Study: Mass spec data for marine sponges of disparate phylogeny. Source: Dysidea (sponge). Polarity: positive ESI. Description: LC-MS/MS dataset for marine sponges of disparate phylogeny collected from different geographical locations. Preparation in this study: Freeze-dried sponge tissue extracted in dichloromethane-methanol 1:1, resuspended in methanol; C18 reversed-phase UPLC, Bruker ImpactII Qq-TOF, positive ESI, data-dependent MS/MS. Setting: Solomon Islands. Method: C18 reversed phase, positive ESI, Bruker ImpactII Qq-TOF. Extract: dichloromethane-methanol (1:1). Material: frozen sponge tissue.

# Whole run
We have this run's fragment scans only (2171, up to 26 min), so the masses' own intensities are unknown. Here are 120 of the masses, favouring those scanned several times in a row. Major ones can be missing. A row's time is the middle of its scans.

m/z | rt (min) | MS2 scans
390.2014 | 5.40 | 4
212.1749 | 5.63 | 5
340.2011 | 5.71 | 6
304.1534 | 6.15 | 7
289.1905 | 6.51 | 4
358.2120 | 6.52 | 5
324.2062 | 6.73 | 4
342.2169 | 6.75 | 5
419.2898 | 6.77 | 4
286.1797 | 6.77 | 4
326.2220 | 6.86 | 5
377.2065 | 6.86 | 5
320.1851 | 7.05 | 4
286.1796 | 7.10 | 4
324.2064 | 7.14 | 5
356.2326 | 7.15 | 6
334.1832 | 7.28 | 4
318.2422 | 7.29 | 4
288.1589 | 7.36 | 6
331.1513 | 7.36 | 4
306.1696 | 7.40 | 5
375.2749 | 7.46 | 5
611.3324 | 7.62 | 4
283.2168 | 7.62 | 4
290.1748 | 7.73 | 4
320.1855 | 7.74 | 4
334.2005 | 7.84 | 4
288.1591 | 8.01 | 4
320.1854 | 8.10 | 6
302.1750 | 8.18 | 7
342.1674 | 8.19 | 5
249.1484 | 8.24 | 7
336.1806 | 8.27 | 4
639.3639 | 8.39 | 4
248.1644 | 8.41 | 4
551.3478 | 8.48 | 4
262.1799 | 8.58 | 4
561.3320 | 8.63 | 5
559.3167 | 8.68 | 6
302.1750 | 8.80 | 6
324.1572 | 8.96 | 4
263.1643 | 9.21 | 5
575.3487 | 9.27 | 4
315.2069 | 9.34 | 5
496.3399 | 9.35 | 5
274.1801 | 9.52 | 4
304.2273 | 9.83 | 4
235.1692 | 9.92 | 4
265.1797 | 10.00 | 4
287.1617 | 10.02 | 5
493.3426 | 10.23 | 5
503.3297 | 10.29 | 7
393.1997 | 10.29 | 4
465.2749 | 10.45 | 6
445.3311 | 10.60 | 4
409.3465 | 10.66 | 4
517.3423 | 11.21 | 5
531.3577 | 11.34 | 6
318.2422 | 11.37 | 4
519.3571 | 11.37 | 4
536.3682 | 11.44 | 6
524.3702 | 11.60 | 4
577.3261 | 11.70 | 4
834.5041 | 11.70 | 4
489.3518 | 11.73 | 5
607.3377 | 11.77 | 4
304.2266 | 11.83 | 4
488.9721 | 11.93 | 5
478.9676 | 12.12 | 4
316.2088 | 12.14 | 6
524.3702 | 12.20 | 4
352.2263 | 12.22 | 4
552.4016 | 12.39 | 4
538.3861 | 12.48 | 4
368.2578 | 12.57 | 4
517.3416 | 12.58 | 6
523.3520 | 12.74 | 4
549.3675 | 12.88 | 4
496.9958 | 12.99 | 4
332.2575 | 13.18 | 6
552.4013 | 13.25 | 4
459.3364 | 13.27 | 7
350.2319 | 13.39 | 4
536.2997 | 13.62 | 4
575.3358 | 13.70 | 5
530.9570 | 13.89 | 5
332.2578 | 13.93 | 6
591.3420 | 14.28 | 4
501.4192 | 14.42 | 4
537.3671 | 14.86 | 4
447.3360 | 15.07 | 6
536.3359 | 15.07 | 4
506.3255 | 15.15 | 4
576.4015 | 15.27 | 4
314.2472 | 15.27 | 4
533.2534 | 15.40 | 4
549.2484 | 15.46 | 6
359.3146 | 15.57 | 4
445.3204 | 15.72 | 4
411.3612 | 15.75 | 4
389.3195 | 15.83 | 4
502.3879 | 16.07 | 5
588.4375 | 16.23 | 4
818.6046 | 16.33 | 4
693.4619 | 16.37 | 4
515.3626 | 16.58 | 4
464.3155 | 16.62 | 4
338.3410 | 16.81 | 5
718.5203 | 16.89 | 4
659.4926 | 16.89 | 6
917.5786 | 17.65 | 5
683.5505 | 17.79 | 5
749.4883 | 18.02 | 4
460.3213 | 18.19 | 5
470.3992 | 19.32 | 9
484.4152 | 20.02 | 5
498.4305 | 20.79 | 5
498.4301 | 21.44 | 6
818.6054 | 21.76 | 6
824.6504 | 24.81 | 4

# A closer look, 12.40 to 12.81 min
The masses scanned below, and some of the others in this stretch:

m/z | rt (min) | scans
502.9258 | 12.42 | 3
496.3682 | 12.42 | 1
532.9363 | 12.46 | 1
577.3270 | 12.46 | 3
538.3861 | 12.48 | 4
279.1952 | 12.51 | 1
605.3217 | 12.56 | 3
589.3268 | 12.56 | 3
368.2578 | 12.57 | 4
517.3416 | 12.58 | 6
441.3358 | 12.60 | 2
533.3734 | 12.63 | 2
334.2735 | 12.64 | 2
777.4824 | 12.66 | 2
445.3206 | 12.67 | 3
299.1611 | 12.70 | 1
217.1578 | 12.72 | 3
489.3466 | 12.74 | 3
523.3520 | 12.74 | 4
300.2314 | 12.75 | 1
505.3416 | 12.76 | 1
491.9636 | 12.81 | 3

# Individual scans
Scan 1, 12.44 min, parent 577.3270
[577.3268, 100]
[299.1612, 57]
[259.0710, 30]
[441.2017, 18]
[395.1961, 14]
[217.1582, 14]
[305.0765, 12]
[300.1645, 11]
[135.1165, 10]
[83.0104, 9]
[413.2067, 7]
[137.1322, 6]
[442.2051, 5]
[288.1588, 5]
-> By mass alone: 137.1322 C10H17+.

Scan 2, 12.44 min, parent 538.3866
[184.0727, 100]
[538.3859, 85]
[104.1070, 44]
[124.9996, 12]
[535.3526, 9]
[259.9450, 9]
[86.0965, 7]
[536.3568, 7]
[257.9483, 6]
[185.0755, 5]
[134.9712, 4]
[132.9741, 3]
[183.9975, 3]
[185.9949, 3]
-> Fragments are those of a lysophosphatidylcholine. Mass fits LPC 19:0, C27H56NO7P, as [M+H]+.
Annotated peaks:
  m/z 538.3859 C27H57NO7P+ (precursor)
  m/z 184.0727 C5H15NO4P+
  m/z 124.9996 C2H6O4P+
  m/z 104.1070 C5H14NO+
  m/z 86.0965 C5H12N+

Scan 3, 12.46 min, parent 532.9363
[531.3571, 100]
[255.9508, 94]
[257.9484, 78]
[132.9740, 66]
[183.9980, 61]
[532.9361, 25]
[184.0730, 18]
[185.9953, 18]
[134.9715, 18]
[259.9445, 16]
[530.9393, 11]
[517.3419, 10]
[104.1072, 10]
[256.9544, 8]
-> By mass alone: 104.1072 C5H14NO+.

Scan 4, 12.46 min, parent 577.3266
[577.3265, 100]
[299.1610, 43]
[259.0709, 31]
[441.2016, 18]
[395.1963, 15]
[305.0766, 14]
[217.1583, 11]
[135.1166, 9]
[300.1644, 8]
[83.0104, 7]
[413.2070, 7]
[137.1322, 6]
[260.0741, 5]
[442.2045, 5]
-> By mass alone: 137.1322 C10H17+.

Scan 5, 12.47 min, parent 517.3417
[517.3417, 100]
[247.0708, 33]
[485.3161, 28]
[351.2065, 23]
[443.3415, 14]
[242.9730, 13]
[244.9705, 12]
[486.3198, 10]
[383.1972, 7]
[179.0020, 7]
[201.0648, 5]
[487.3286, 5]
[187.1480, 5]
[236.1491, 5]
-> Ion formula probably C33H45N2O3+. A better scan would help confirm this.

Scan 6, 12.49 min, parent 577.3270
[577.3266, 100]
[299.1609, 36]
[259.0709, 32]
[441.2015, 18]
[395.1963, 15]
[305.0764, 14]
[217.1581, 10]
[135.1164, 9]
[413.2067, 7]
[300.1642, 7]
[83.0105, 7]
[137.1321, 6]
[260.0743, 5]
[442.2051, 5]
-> By mass alone: 137.1321 C10H17+.

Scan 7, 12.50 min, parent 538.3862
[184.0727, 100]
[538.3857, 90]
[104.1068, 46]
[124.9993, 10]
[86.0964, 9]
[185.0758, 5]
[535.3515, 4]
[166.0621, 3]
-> Level 3: LPC 19:0 | C27H56NO7P | [M+H]+. The spectrum gives chain length, not branching or attachment site.
Annotated peaks:
  m/z 538.3857 C27H57NO7P+ (precursor)
  m/z 184.0727 C5H15NO4P+
  m/z 124.9993 C2H6O4P+
  m/z 104.1068 C5H14NO+
  m/z 86.0964 C5H12N+

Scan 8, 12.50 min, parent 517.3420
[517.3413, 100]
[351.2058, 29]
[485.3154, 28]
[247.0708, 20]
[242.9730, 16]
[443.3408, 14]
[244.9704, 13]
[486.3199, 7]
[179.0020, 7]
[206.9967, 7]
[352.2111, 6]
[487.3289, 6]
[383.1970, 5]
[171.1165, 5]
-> Ion formula probably C33H45N2O3+. A better scan would help confirm this.

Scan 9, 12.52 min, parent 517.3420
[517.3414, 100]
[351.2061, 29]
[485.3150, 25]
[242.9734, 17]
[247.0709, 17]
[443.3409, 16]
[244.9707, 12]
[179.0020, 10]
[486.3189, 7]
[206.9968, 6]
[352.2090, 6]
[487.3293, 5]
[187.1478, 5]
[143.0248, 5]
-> Ion formula probably C33H45N2O3+. A better scan would help confirm this.

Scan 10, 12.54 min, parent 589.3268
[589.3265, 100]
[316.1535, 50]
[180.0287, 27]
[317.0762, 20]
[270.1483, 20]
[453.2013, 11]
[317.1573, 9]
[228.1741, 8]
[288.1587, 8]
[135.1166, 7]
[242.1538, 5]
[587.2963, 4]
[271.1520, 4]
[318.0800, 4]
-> Ion formula probably C35H45N2O6+. Estimated probability 0.65.
Annotated peaks:
  m/z 589.3265 C35H45N2O6+ (precursor)
  m/z 453.2013 C25H29N2O6+
  m/z 317.0762 C15H13N2O6+
  m/z 316.1535 C18H22NO4+
  m/z 288.1587 C17H22NO3+
  m/z 270.1483 C17H20NO2+
  m/z 242.1538 C16H20NO+
  m/z 228.1741 C16H22N+
  m/z 180.0287 C8H6NO4+

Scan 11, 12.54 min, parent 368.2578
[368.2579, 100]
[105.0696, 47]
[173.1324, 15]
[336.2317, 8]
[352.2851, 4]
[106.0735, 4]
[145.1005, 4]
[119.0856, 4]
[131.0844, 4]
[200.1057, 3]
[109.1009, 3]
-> Ion formula C24H34NO2+; adduct and structure open. Estimated probability 1.00.
Annotated peaks:
  m/z 368.2579 C24H34NO2+ (precursor)
  m/z 336.2317 C23H30NO+
  m/z 173.1324 C13H17+
  m/z 145.1005 C11H13+
  m/z 119.0856 C9H11+
  m/z 109.1009 C8H13+
  m/z 105.0696 C8H9+

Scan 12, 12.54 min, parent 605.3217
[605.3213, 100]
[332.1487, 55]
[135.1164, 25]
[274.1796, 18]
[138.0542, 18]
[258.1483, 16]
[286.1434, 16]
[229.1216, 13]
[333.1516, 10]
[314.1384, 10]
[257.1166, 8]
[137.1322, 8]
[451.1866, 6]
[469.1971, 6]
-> Ion C35H45N2O7+, likely [M+H]+ of C35H44N2O7; structure open. Estimated probability 0.77.
Annotated peaks:
  m/z 605.3213 C35H45N2O7+ (precursor)
  m/z 469.1971 C25H29N2O7+
  m/z 451.1866 C25H27N2O6+
  m/z 332.1487 C18H22NO5+
  m/z 314.1384 C18H20NO4+
  m/z 286.1434 C17H20NO3+
  m/z 274.1796 C17H24NO2+
  m/z 258.1483 C16H20NO2+
  m/z 257.1166 C16H17O3+
  m/z 229.1216 C15H17O2+
  m/z 138.0542 C7H8NO2+
  m/z 137.1322 C10H17+

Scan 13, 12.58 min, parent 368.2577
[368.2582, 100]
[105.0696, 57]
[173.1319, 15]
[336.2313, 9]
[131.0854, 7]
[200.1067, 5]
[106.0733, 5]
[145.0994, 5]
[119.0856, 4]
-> Ion formula C24H34NO2+; adduct and structure open. Estimated probability 1.00.
Annotated peaks:
  m/z 368.2582 C24H34NO2+ (precursor)
  m/z 336.2313 C23H30NO+
  m/z 200.1067 C13H14NO+
  m/z 173.1319 C13H17+
  m/z 131.0854 C10H11+
  m/z 119.0856 C9H11+
  m/z 105.0696 C8H9+

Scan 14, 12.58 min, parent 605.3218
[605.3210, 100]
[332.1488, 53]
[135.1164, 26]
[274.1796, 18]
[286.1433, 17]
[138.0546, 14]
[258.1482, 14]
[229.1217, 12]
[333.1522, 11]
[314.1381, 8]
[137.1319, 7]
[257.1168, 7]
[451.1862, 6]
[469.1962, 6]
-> Ion C35H45N2O7+, likely [M+H]+ of C35H44N2O7; structure open. Estimated probability 0.77.
Annotated peaks:
  m/z 605.3210 C35H45N2O7+ (precursor)
  m/z 469.1962 C25H29N2O7+
  m/z 451.1862 C25H27N2O6+
  m/z 332.1488 C18H22NO5+
  m/z 314.1381 C18H20NO4+
  m/z 286.1433 C17H20NO3+
  m/z 274.1796 C17H24NO2+
  m/z 258.1482 C16H20NO2+
  m/z 257.1168 C16H17O3+
  m/z 229.1217 C15H17O2+
  m/z 138.0546 C7H8NO2+
  m/z 137.1319 C10H17+

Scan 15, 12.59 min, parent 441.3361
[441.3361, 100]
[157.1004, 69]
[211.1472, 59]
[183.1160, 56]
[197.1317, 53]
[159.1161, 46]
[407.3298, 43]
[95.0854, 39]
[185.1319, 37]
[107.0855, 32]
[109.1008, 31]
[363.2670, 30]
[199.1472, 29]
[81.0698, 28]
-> Ion formula C29H45O3+; adduct and structure open. Estimated probability 1.00.
Annotated peaks:
  m/z 441.3361 C29H45O3+ (precursor)
  m/z 363.2670 C26H35O+
  m/z 211.1472 C16H19+
  m/z 199.1472 C15H19+
  m/z 197.1317 C15H17+
  m/z 185.1319 C14H17+
  m/z 183.1160 C14H15+
  m/z 159.1161 C12H15+
  m/z 157.1004 C12H13+
  m/z 109.1008 C8H13+
  m/z 107.0855 C8H11+
  m/z 95.0854 C7H11+
  m/z 81.0698 C6H9+

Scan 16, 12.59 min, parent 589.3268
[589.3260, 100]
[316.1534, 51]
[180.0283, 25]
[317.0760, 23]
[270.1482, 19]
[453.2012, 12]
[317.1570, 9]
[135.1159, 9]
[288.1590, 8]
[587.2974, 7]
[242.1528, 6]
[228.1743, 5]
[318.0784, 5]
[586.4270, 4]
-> Ion formula probably C35H45N2O6+. Estimated probability 0.65.
Annotated peaks:
  m/z 589.3260 C35H45N2O6+ (precursor)
  m/z 453.2012 C25H29N2O6+
  m/z 317.0760 C15H13N2O6+
  m/z 316.1534 C18H22NO4+
  m/z 288.1590 C17H22NO3+
  m/z 270.1482 C17H20NO2+
  m/z 228.1743 C16H22N+
  m/z 180.0283 C8H6NO4+

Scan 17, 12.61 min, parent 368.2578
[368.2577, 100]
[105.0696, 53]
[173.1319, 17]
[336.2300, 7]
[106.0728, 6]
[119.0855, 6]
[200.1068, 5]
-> Ion formula C24H34NO2+; adduct and structure open. Estimated probability 1.00.
Annotated peaks:
  m/z 368.2577 C24H34NO2+ (precursor)
  m/z 200.1068 C13H14NO+
  m/z 173.1319 C13H17+
  m/z 119.0855 C9H11+
  m/z 105.0696 C8H9+

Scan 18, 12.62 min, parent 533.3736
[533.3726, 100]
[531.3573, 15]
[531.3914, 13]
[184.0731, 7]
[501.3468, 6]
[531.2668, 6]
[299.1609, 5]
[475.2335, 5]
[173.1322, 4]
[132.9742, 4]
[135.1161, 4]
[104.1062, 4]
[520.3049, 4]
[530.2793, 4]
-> Mass differences fit CH4O to 501.3468. By mass alone: 173.1322 C13H17+.

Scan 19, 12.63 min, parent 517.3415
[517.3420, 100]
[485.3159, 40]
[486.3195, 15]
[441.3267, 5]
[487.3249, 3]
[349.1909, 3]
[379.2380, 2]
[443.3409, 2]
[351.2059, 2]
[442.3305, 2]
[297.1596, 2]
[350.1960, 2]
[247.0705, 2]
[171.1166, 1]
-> Ion formula probably C33H45N2O3+. Estimated probability 0.81.
Annotated peaks:
  m/z 517.3420 C33H45N2O3+ (precursor)
  m/z 485.3159 C32H41N2O2+
  m/z 443.3409 C31H43N2+
  m/z 441.3267 C31H41N2+
  m/z 379.2380 C24H31N2O2+
  m/z 351.2059 C22H27N2O2+
  m/z 349.1909 C22H25N2O2+
  m/z 297.1596 C18H21N2O2+

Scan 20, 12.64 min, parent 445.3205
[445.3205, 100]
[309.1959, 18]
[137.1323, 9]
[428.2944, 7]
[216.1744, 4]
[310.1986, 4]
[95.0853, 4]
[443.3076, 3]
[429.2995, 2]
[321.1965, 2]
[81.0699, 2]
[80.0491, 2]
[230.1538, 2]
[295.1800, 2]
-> Ion C30H41N2O+, likely [M+H]+ of C30H40N2O; structure open. Estimated probability 0.95.
Annotated peaks:
  m/z 445.3205 C30H41N2O+ (precursor)
  m/z 428.2944 C30H38NO+
  m/z 321.1965 C21H25N2O+
  m/z 309.1959 C20H25N2O+
  m/z 295.1800 C19H23N2O+
  m/z 230.1538 C15H20NO+
  m/z 216.1744 C15H22N+
  m/z 137.1323 C10H17+
  m/z 95.0853 C7H11+
  m/z 81.0699 C6H9+
  m/z 80.0491 C5H6N+

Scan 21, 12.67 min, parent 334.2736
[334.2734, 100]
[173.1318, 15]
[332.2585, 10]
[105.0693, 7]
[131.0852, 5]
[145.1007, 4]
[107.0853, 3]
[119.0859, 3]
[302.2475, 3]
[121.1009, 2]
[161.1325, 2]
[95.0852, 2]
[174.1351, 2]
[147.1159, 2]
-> Ion formula C21H36NO2+; adduct and structure open. Estimated probability 0.99.
Annotated peaks:
  m/z 334.2734 C21H36NO2+ (precursor)
  m/z 302.2475 C20H32NO+
  m/z 173.1318 C13H17+
  m/z 161.1325 C12H17+
  m/z 147.1159 C11H15+
  m/z 145.1007 C11H13+
  m/z 131.0852 C10H11+
  m/z 119.0859 C9H11+
  m/z 107.0853 C8H11+
  m/z 105.0693 C8H9+
  m/z 95.0852 C7H11+

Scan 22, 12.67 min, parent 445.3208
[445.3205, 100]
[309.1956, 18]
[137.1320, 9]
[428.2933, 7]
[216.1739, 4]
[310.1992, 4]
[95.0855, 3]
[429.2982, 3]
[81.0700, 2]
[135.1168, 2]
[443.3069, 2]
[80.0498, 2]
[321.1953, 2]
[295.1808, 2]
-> Ion formula C30H41N2O+; adduct and structure open. Estimated probability 0.95.
Annotated peaks:
  m/z 445.3205 C30H41N2O+ (precursor)
  m/z 428.2933 C30H38NO+
  m/z 321.1953 C21H25N2O+
  m/z 309.1956 C20H25N2O+
  m/z 295.1808 C19H23N2O+
  m/z 216.1739 C15H22N+
  m/z 137.1320 C10H17+
  m/z 95.0855 C7H11+
  m/z 81.0700 C6H9+
  m/z 80.0498 C5H6N+

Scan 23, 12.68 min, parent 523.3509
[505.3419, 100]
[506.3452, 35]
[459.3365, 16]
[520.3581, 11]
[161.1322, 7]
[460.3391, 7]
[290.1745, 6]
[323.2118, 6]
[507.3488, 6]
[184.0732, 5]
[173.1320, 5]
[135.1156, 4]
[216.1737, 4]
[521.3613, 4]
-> Ion C32H47N2O4+, likely [M+H]+ of C32H46N2O4; structure open. Estimated probability 0.79.
Annotated peaks:
  m/z 505.3419 C32H45N2O3+
  m/z 459.3365 C31H43N2O+
  m/z 323.2118 C21H27N2O+
  m/z 290.1745 C17H24NO3+
  m/z 173.1320 C13H17+
  m/z 161.1322 C12H17+

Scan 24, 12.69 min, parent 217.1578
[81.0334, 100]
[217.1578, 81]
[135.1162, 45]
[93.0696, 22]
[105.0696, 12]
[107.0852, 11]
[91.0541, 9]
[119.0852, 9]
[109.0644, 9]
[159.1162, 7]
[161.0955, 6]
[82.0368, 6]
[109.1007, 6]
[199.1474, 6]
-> Ion formula C15H21O+; adduct and structure open. Estimated probability 1.00.
Annotated peaks:
  m/z 217.1578 C15H21O+ (precursor)
  m/z 199.1474 C15H19+
  m/z 161.0955 C11H13O+
  m/z 159.1162 C12H15+
  m/z 119.0852 C9H11+
  m/z 109.1007 C8H13+
  m/z 109.0644 C7H9O+
  m/z 107.0852 C8H11+
  m/z 105.0696 C8H9+
  m/z 93.0696 C7H9+
  m/z 91.0541 C7H7+
  m/z 81.0334 C5H5O+

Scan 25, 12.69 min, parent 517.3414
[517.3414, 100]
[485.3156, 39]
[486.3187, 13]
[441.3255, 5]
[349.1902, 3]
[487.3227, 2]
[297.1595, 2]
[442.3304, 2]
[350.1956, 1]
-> Ion formula probably C33H45N2O3+. Estimated probability 0.81.
Annotated peaks:
  m/z 517.3414 C33H45N2O3+ (precursor)
  m/z 485.3156 C32H41N2O2+
  m/z 441.3255 C31H41N2+
  m/z 349.1902 C22H25N2O2+
  m/z 297.1595 C18H21N2O2+

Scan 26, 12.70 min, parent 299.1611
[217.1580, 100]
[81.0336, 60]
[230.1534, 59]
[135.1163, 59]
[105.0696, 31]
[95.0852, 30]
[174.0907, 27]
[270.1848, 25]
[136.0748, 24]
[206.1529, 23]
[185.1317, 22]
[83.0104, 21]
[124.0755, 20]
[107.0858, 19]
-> Ion formula probably C17H24NaO3+. Estimated probability 0.58.
Possible structures for C17H24O3 [M+Na]+ (probability):
  0.20 C=C1CCC=C(C)C(=O)C(OC(C)=O)C2C1CC2(C)C
  0.80 other
Annotated peaks:
  m/z 217.1580 C15H21O+
  m/z 185.1317 C14H17+
  m/z 107.0858 C8H11+
  m/z 105.0696 C8H9+
  m/z 95.0852 C7H11+
  m/z 83.0104 C2H4NaO2+
  m/z 81.0336 C5H5O+

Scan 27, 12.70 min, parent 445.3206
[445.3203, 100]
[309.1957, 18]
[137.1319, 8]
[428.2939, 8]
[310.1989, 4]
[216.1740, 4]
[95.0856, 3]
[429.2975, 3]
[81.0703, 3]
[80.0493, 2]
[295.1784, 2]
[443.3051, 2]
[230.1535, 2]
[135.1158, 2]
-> Ion formula C30H41N2O+; adduct and structure open. Estimated probability 0.95.
Annotated peaks:
  m/z 445.3203 C30H41N2O+ (precursor)
  m/z 428.2939 C30H38NO+
  m/z 309.1957 C20H25N2O+
  m/z 230.1535 C15H20NO+
  m/z 216.1740 C15H22N+
  m/z 137.1319 C10H17+
  m/z 95.0856 C7H11+
  m/z 81.0703 C6H9+
  m/z 80.0493 C5H6N+

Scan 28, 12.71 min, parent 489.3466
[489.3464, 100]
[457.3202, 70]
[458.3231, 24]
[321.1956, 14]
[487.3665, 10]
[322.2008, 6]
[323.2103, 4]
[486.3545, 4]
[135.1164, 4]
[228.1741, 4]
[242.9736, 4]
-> Mass differences fit CH4O to 457.3202.

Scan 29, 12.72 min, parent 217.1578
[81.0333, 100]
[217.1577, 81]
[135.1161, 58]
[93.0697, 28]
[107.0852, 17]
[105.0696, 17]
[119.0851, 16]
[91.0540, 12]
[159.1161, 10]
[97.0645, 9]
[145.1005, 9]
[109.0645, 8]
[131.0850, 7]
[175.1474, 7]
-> Ion formula C15H21O+; adduct and structure open. Estimated probability 1.00.
Annotated peaks:
  m/z 217.1577 C15H21O+ (precursor)
  m/z 175.1474 C13H19+
  m/z 159.1161 C12H15+
  m/z 145.1005 C11H13+
  m/z 131.0850 C10H11+
  m/z 119.0851 C9H11+
  m/z 109.0645 C7H9O+
  m/z 107.0852 C8H11+
  m/z 105.0696 C8H9+
  m/z 97.0645 C6H9O+
  m/z 93.0697 C7H9+
  m/z 91.0540 C7H7+
  m/z 81.0333 C5H5O+

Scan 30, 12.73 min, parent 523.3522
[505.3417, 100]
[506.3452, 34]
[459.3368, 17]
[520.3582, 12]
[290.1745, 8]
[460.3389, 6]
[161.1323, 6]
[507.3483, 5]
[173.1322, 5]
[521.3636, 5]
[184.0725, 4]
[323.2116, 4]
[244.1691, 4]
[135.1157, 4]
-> Ion C32H47N2O4+, likely [M+H]+ of C32H46N2O4; structure open. Estimated probability 0.79.
Annotated peaks:
  m/z 505.3417 C32H45N2O3+
  m/z 459.3368 C31H43N2O+
  m/z 323.2116 C21H27N2O+
  m/z 290.1745 C17H24NO3+
  m/z 244.1691 C16H22NO+
  m/z 173.1322 C13H17+
  m/z 161.1323 C12H17+

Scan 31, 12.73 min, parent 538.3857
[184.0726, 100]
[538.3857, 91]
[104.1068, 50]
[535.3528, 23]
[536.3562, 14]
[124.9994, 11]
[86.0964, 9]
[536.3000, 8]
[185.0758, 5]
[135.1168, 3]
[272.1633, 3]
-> Fragments are those of a lysophosphatidylcholine. Mass fits LPC 19:0, C27H56NO7P, as [M+H]+.
Annotated peaks:
  m/z 538.3857 C27H57NO7P+ (precursor)
  m/z 184.0726 C5H15NO4P+
  m/z 124.9994 C2H6O4P+
  m/z 104.1068 C5H14NO+
  m/z 86.0964 C5H12N+

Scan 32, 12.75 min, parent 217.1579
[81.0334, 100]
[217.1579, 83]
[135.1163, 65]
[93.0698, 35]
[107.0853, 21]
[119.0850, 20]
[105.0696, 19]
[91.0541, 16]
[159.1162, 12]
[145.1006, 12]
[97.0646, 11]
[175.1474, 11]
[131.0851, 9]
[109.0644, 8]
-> Ion formula C15H21O+; adduct and structure open. Estimated probability 1.00.
Annotated peaks:
  m/z 217.1579 C15H21O+ (precursor)
  m/z 175.1474 C13H19+
  m/z 159.1162 C12H15+
  m/z 145.1006 C11H13+
  m/z 131.0851 C10H11+
  m/z 119.0850 C9H11+
  m/z 109.0644 C7H9O+
  m/z 107.0853 C8H11+
  m/z 105.0696 C8H9+
  m/z 97.0646 C6H9O+
  m/z 93.0698 C7H9+
  m/z 91.0541 C7H7+
  m/z 81.0334 C5H5O+

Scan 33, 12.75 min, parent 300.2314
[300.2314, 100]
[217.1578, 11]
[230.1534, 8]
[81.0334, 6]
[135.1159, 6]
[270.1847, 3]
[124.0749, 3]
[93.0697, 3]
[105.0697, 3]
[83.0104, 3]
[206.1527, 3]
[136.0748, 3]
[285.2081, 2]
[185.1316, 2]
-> Ion formula probably C20H30NO+. Estimated probability 0.83.
Possible structures (probability):
  0.14 17beta-Hydroxy-4,17-dimethyl-4-azaandrost-5-en-3-one, CN1C(=O)CCC2(C)C1=CCC1C2CCC2(C)C1CCC2(C)O as [M+H-H2O]+
  0.07 Veatchine azomethine, C=C1C2CCC3C45C=NCC(C)(CCC4)C5CCC3(C2)C1O as [M+H]+
  0.06 C=C1C2CCC3(CCC4C5(C)CCCC4(C=NC5)C3C2)C1O as [M+H]+
  0.05 Isoazitine, C=C1C2CCC3(CCC4C5(C)C=NCC4(CCC5)C3C2)C1O as [M+H]+
  0.68 other
Annotated peaks:
  m/z 300.2314 C20H30NO+ (precursor)
  m/z 285.2081 C19H27NO+•
  m/z 270.1847 C18H24NO+
  m/z 230.1534 C15H20NO+
  m/z 217.1578 C15H21O+
  m/z 185.1316 C14H17+
  m/z 136.0748 C8H10NO+
  m/z 124.0749 C7H10NO+
  m/z 105.0697 C8H9+
  m/z 93.0697 C7H9+
  m/z 81.0334 C5H5O+

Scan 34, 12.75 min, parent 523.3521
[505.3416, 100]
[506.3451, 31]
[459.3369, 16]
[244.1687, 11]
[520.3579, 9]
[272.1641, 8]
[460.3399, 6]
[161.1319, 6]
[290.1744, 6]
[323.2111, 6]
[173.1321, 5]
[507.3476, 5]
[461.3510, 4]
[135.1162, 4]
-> Ion C32H47N2O4+, likely [M+H]+ of C32H46N2O4; structure open. Estimated probability 0.79.
Annotated peaks:
  m/z 505.3416 C32H45N2O3+
  m/z 461.3510 C31H45N2O+
  m/z 459.3369 C31H43N2O+
  m/z 323.2111 C21H27N2O+
  m/z 290.1744 C17H24NO3+
  m/z 272.1641 C17H22NO2+
  m/z 244.1687 C16H22NO+
  m/z 173.1321 C13H17+
  m/z 161.1319 C12H17+

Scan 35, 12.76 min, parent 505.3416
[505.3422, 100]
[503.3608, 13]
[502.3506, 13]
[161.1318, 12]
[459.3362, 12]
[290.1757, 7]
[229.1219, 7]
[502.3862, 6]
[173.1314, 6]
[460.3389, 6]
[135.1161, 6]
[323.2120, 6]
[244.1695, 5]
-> Ion formula probably C32H45N2O3+. Estimated probability 0.51.
Annotated peaks:
  m/z 505.3422 C32H45N2O3+ (precursor)
  m/z 459.3362 C31H43N2O+
  m/z 323.2120 C21H27N2O+
  m/z 290.1757 C17H24NO3+
  m/z 244.1695 C16H22NO+
  m/z 229.1219 C15H17O2+
  m/z 161.1318 C12H17+

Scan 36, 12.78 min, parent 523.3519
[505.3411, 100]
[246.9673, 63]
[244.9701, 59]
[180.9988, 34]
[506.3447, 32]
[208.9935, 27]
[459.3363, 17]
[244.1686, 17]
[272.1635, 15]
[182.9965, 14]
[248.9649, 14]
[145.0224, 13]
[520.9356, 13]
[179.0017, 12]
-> Ion formula probably C32H47N2O4+. Much of the strong signal is not assigned to this ion.

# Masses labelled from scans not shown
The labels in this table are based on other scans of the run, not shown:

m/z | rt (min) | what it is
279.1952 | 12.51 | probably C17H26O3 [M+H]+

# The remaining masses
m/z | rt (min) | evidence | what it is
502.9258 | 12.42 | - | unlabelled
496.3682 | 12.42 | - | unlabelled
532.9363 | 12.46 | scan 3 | unlabelled
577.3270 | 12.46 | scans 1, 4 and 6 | unlabelled
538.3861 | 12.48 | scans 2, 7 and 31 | LPC 19:0, C27H56NO7P [M+H]+
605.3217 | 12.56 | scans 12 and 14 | probably C35H44N2O7 [M+H]+
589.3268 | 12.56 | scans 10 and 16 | tentatively C35H45N2O6+
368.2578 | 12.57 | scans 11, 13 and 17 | C24H34NO2+
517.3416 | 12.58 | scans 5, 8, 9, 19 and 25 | tentatively C33H45N2O3+
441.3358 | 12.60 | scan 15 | C29H45O3+
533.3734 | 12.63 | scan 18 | unlabelled
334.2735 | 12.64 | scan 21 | C21H36NO2+
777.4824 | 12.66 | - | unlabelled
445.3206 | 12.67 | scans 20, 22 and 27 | probably C30H40N2O [M+H]+
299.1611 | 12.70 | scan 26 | tentatively C17H24NaO3+
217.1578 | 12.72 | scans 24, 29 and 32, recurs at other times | C15H21O+ (perhaps background, or a peak's tail)
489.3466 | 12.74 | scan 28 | unlabelled
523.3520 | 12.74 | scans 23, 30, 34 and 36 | probably C32H46N2O4 [M+H]+
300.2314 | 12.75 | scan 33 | tentatively C20H30NO+
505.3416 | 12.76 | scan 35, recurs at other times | tentatively C32H45N2O3+ (perhaps background, or a peak's tail)
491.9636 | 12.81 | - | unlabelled